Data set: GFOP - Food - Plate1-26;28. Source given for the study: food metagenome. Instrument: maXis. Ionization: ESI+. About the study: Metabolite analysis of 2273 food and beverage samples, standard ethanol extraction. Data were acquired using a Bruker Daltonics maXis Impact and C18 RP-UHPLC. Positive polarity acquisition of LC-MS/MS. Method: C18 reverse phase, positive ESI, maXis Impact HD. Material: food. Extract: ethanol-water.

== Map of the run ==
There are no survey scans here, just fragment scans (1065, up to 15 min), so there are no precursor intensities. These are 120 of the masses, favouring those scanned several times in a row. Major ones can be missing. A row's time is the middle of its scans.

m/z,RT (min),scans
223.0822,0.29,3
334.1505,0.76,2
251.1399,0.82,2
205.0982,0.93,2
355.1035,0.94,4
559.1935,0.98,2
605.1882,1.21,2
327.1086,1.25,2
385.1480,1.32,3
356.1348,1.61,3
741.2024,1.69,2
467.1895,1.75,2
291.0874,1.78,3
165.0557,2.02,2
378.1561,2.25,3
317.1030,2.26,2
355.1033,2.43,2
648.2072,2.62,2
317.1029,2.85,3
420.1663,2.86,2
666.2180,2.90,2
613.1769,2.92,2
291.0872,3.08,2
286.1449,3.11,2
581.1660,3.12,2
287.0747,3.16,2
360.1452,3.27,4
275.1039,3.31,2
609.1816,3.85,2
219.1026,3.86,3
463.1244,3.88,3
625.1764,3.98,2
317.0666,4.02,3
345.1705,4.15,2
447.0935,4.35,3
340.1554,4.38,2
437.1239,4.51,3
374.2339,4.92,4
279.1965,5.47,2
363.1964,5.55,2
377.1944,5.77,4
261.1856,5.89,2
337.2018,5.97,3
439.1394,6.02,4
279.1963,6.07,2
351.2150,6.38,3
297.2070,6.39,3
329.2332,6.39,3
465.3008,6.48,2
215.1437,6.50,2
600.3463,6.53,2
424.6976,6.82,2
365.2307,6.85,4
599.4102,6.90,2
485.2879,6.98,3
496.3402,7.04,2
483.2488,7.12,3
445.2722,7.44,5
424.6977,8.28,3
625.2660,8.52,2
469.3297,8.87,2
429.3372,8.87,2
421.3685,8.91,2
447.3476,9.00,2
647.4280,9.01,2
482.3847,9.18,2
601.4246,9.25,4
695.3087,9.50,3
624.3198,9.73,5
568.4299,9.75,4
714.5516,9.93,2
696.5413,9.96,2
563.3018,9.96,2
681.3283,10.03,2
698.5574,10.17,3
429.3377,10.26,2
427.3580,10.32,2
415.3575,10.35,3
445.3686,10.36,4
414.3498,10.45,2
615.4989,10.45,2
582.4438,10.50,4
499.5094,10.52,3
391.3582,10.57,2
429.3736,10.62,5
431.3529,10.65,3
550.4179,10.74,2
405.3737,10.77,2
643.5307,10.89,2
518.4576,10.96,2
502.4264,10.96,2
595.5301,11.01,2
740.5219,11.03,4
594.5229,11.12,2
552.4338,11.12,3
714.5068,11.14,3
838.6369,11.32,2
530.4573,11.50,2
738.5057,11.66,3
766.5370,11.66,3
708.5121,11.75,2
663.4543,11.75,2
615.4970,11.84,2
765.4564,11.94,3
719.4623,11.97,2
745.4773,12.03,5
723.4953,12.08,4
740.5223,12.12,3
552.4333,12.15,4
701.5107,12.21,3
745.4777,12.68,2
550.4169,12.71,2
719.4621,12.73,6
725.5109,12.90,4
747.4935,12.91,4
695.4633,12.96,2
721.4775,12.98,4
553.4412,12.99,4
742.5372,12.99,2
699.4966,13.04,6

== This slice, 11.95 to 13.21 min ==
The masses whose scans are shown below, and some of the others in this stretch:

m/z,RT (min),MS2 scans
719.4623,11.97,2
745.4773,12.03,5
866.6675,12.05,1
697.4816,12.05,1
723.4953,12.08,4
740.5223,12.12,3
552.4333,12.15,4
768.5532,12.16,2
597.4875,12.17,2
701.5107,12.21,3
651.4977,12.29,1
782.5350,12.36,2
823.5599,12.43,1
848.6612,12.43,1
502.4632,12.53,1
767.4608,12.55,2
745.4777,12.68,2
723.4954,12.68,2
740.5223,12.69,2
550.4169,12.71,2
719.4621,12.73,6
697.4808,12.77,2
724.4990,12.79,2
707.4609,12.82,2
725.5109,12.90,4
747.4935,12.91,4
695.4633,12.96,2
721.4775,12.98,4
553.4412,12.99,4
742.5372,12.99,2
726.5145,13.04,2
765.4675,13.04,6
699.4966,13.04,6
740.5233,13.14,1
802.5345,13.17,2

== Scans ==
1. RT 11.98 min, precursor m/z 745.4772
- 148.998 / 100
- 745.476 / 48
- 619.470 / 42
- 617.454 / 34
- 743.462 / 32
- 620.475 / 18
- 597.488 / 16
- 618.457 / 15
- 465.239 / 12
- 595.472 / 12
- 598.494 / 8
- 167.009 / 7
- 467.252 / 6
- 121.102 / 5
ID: Ion C41H71NaO8P+, likely [M+Na]+ of C41H71O8P; structure open.

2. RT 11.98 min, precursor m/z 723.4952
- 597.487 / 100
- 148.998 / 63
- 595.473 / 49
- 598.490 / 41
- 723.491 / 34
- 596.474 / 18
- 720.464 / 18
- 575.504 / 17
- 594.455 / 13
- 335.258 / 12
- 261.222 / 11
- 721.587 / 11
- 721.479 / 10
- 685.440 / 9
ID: Comes out with scan 1, and together they fit one molecule, C41H71O8P, as [M+Na]+ there and [M+H]+ here. So this ion is probably C41H72O8P+.

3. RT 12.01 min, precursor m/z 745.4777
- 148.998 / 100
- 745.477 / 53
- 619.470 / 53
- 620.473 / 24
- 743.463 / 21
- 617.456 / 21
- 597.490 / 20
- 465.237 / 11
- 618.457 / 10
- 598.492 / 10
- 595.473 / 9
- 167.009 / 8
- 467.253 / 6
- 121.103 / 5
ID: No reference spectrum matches. Ranked ion formulas (unconfirmed): C38H70N2O10P+ 0.10.

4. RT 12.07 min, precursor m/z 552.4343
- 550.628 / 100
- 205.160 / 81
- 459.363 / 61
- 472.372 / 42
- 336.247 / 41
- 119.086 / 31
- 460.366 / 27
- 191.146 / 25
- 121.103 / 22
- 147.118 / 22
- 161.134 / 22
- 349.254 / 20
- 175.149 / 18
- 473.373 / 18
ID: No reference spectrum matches. No formula scored well. Fragments with one fitting formula: 161.134 C12H17+, 147.118 C11H15+, 119.086 C9H11+.

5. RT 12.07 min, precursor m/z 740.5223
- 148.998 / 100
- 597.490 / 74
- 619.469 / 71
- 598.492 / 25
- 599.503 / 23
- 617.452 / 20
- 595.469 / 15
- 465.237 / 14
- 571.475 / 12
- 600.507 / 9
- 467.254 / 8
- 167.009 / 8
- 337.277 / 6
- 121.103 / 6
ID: Ion formula probably C41H75NO8P+.

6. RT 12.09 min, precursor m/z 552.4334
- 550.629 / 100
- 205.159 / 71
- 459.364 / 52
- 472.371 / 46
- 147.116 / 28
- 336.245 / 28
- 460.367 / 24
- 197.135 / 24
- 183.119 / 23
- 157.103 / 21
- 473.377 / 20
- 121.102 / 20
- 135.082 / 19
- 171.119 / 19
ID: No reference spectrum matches. No formula scored well. Fragments with one fitting formula: 157.103 C12H13+, 135.082 C9H11O+, 121.102 C9H13+.

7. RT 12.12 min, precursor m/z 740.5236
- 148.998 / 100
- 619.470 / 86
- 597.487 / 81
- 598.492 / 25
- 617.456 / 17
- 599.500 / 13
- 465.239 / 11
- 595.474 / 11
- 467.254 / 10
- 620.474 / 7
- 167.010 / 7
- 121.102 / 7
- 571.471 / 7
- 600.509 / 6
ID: Ion formula probably C41H75NO8P+. Likely class: Glycerophospholipids.

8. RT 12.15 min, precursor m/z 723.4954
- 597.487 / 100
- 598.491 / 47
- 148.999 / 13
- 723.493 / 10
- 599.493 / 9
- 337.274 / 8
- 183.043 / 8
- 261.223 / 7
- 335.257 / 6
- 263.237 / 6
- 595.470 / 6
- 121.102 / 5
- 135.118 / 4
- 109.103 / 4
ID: Comes out with scan 1, and together they fit one molecule, C41H71O8P, as [M+Na]+ there and [M+H]+ here. The ion is then C41H72O8P+.

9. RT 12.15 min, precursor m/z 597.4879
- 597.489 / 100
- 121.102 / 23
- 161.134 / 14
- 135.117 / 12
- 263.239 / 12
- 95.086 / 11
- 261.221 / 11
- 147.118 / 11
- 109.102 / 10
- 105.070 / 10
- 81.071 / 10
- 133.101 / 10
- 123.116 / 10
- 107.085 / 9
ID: Ion formula probably C39H65O4+.

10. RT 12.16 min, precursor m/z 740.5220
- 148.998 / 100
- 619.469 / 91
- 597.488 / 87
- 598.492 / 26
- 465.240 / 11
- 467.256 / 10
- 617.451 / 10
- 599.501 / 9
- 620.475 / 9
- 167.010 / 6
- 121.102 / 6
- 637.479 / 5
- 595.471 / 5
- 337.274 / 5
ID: Ion formula probably C41H75NO8P+.

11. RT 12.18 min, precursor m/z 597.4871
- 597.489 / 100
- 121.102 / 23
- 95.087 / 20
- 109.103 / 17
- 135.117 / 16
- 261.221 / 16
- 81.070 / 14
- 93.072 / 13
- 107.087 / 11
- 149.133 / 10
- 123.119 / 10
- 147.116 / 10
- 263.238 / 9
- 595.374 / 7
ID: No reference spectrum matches. No formula scored well. Fragments with one fitting formula: 149.133 C11H17+, 121.102 C9H13+, 107.087 C8H11+, 81.070 C6H9+.

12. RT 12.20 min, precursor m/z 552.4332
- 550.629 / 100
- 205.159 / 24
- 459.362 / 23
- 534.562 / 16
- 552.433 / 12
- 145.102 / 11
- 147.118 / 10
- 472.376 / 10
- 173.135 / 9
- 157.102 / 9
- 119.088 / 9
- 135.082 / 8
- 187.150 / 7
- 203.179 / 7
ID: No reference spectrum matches. No formula scored well. Fragments with one fitting formula: 157.102 C12H13+, 147.118 C11H15+, 145.102 C11H13+, 135.082 C9H11O+.

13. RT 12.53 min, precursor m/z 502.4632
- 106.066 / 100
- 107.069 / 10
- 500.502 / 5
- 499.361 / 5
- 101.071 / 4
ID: Ion formula probably C33H60NO2+.

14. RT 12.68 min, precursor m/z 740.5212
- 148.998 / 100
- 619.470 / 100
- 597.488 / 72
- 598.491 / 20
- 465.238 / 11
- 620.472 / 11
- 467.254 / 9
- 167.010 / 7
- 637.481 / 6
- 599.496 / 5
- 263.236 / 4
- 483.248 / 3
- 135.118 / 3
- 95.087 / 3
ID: Ion formula probably C41H75NO8P+.

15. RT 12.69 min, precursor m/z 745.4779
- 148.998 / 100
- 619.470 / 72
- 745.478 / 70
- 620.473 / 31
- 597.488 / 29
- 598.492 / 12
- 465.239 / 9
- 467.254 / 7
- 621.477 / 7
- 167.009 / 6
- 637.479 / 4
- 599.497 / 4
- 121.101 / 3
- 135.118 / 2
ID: Ion C41H71NaO8P+, likely [M+Na]+ of C41H71O8P; structure open.

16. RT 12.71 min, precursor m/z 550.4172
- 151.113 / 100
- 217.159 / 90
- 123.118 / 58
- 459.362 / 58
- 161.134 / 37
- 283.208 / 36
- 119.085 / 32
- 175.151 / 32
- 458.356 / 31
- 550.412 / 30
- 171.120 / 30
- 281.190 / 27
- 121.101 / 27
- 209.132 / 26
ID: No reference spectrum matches. No formula scored well. Fragments with one fitting formula: 151.113 C10H15O+, 123.118 C9H15+, 121.101 C9H13+.

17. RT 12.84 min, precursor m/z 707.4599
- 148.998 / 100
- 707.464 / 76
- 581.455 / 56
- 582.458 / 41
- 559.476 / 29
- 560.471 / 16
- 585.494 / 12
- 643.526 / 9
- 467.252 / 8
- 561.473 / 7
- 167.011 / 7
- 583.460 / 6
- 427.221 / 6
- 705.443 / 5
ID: Ion C38H69NaO8P+, likely [M+Na]+ of C38H69O8P; structure open. Likely class: Glycerophospholipids.
Structure candidates for C38H69O8P [M+Na]+, most likely first:
CCC=CCC=CCC=CCCCCCCCC(=O)OC(COC(=O)CCCCCCCCCCCCCC)COP(=O)(O)OCC, p=48%
CCC=CCC=CCC=CCCCCCCCC(=O)OCC(COP(=O)(O)OCC)OC(=O)CCCCCCCCCCCCCC (in silico), p=3%
something else, p=49%

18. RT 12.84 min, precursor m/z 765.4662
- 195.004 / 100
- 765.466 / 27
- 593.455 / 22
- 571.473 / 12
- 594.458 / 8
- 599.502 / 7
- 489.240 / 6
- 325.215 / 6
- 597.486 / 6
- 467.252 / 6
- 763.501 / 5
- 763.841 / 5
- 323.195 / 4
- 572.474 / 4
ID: Peaks explained: 599.502 C37H68NaO4+, 571.473 C35H64NaO4+, 489.240 C25H39NaO6P+, 195.004 C3H9NaO6P+. Best formula C40H71O10P as [M+Na]+; not identified further.

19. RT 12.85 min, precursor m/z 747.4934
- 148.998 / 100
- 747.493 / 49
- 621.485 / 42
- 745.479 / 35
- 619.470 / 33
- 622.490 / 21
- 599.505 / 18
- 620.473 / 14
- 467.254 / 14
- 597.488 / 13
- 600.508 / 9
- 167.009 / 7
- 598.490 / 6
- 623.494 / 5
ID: Peaks explained: 467.254 C23H41NaO6P+, 167.009 C2H9NaO5P+, 148.998 C2H7NaO4P+. CCCCCC=CCC=CCCCCCCCC(=O)OCC(COP(=O)(O)OCC)OC(=O)CCCCCCCC=CCC=CCCCCC or a close isomer (C41H73O8P, [M+Na]+). Likely class: Glycerophospholipids.
Structure candidates for C41H73O8P [M+Na]+, most likely first:
CCCCCC=CCC=CCCCCCCCC(=O)OCC(COP(=O)(O)OCC)OC(=O)CCCCCCCC=CCC=CCCCCC, p=42%
CCCCCC=CCC=CCC=CCC=CCCCC(=O)OC(COC(=O)CCCCCCCCCCCCCCC)COP(=O)(O)OCC, p=9%
CCCCC=CCC=CCCCCCCCC(=O)OCC(COP(=O)(O)OCC)OC(=O)CCCCCCCC=CCC=CCCCCCC, p=3%
something else, p=46%

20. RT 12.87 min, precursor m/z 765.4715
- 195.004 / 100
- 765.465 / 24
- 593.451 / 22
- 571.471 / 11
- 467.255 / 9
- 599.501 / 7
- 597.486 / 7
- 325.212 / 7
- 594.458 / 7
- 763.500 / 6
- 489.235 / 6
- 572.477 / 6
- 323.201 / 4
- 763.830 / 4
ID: Ion formula probably C40H71NaO10P+. This ion alone may not settle the call.

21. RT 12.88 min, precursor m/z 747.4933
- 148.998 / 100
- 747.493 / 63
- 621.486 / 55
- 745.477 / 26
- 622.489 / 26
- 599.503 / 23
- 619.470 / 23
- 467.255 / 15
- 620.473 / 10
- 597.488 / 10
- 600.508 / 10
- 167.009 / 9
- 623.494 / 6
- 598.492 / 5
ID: Peaks explained: 599.503 C37H68NaO4+, 467.255 C23H41NaO6P+, 148.998 C2H7NaO4P+. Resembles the [M+Na]+ spectrum of PG 36:4 (m/z 793.4990); the precursor differs by -CH2O2. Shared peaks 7, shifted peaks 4. So [M+Na]+ of C41H73O8P. The formula is firmer than the structure.

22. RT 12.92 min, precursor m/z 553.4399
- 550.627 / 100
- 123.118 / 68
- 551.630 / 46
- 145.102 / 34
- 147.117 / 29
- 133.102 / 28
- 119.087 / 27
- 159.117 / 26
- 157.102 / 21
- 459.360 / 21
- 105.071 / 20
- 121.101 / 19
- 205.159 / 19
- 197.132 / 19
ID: Peaks explained: 147.117 C11H15+, 145.102 C11H13+, 133.102 C10H13+, 123.118 C9H15+. Composition C40H57O+; not identified further. Likely class: Prenol lipids.

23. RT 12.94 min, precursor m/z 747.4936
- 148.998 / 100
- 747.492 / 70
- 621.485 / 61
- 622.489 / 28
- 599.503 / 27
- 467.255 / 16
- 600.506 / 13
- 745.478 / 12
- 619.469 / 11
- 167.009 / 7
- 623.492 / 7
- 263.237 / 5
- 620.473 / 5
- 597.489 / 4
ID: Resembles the [M+Na]+ spectrum of PG 36:4 (m/z 793.4990); the precursor differs by -CH2O2. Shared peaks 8, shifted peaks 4. That gives C41H73O8P ([M+Na]+). The link is tentative.

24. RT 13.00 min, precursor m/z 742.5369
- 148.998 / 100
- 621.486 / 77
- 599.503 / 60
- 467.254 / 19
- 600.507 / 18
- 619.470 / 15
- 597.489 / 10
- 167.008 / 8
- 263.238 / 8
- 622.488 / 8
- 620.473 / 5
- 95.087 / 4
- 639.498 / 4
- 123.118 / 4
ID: Comes out with scan 19, and together they fit one molecule, C41H73O8P, as [M+Na]+ there and [M+NH4]+ here. The ion is then C41H77NO8P+.

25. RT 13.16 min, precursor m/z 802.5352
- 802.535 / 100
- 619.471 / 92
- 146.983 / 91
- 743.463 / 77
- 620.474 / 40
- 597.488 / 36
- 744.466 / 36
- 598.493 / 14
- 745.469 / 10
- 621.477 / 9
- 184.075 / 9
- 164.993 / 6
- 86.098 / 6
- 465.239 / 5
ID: Fragment formulas: 146.983 C2H5NaO4P+, 86.098 C5H12N+. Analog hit: PC 36:4 | [M+Na]+ | delta -2.0157 | -H2. (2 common, 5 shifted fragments) Likely C44H78NO8P, observed as [M+Na]+. The formula is firmer than the structure.

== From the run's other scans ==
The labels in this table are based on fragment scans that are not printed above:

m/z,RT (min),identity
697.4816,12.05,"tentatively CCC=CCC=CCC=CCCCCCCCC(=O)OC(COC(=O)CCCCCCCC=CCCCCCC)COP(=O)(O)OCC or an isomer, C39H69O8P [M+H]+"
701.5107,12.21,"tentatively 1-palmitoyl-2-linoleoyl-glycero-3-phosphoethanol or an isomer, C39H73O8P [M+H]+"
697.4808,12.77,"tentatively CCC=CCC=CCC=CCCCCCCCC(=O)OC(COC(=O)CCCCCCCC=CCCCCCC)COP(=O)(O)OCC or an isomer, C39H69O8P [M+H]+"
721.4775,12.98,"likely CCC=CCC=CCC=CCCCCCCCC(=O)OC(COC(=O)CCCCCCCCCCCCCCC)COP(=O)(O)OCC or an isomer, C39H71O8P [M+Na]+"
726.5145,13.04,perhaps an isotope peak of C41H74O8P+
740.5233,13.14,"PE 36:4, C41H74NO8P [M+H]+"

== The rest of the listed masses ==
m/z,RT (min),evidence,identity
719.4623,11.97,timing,probably [M+Na]+ of the molecule that gives 697.4816 (C39H69O8P)
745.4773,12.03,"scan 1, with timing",probably [M+Na]+ of the molecule that gives 723.4953 (C41H71O8P)
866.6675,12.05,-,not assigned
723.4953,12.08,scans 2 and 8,probably C41H71O8P [M+H]+
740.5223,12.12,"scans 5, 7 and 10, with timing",probably [M+NH4]+ of the molecule that gives 723.4953 (C41H71O8P)
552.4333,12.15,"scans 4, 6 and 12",not assigned
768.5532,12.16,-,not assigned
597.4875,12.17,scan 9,tentatively C39H65O4+
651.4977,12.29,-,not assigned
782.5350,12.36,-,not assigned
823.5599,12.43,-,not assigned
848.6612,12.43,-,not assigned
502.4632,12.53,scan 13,tentatively C33H60NO2+
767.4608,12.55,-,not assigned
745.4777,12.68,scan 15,probably C41H71O8P [M+Na]+
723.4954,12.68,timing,probably [M+H]+ of the molecule that gives 745.4777 (C41H71O8P)
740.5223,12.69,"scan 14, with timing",probably [M+NH4]+ of the molecule that gives 745.4777 (C41H71O8P)
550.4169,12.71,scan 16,not assigned
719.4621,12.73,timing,probably [M+Na]+ of the molecule that gives 697.4808 (C39H69O8P)
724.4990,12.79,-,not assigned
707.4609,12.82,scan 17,probably C38H69O8P [M+Na]+
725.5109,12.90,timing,probably [M+H]+ of the molecule that gives 747.4935 (C41H73O8P)
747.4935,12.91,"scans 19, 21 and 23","CCCCCC=CCC=CCCCCCCCC(=O)OCC(COP(=O)(O)OCC)OC(=O)CCCCCCCC=CCC=CCCCCC or an isomer, C41H73O8P [M+Na]+"
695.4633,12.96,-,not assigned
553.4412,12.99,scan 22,C40H57O+
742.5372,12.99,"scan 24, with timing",probably [M+NH4]+ of the molecule that gives 747.4935 (C41H73O8P)
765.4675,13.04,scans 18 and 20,probably C40H71O10P [M+Na]+
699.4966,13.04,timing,probably [M+H]+ of the molecule that gives 721.4775 (C39H71O8P)
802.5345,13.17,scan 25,probably C44H78NO8P [M+Na]+

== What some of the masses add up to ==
- At 12.05 min, 2 masses probably come from one molecule, tentatively CCC=CCC=CCC=CCCCCCCCC(=O)OC(COC(=O)CCCCCCCC=CCCCCCC)COP(=O)(O)OCC or an isomer (C39H69O8P): 697.4816 [M+H]+ and 719.4623 [M+Na]+.
- At 12.08 min, 3 masses probably come from one molecule, C41H71O8P: 723.4953 [M+H]+, 745.4773 [M+Na]+ and 740.5223 [M+NH4]+.
- At 12.68 min, 3 masses probably come from one molecule, C41H71O8P: 745.4777 [M+Na]+, 723.4954 [M+H]+ and 740.5223 [M+NH4]+.
- At 12.77 min, 2 masses probably come from one molecule, tentatively CCC=CCC=CCC=CCCCCCCCC(=O)OC(COC(=O)CCCCCCCC=CCCCCCC)COP(=O)(O)OCC or an isomer (C39H69O8P): 697.4808 [M+H]+ and 719.4621 [M+Na]+.
- At 12.91 min, 3 masses probably come from one molecule, CCCCCC=CCC=CCCCCCCCC(=O)OCC(COP(=O)(O)OCC)OC(=O)CCCCCCCC=CCC=CCCCCC or an isomer (C41H73O8P): 747.4935 [M+Na]+, 725.5109 [M+H]+ and 742.5372 [M+NH4]+.
- At 12.98 min, 2 masses probably come from one molecule, likely CCC=CCC=CCC=CCCCCCCCC(=O)OC(COC(=O)CCCCCCCCCCCCCCC)COP(=O)(O)OCC or an isomer (C39H71O8P): 721.4775 [M+Na]+ and 699.4966 [M+H]+.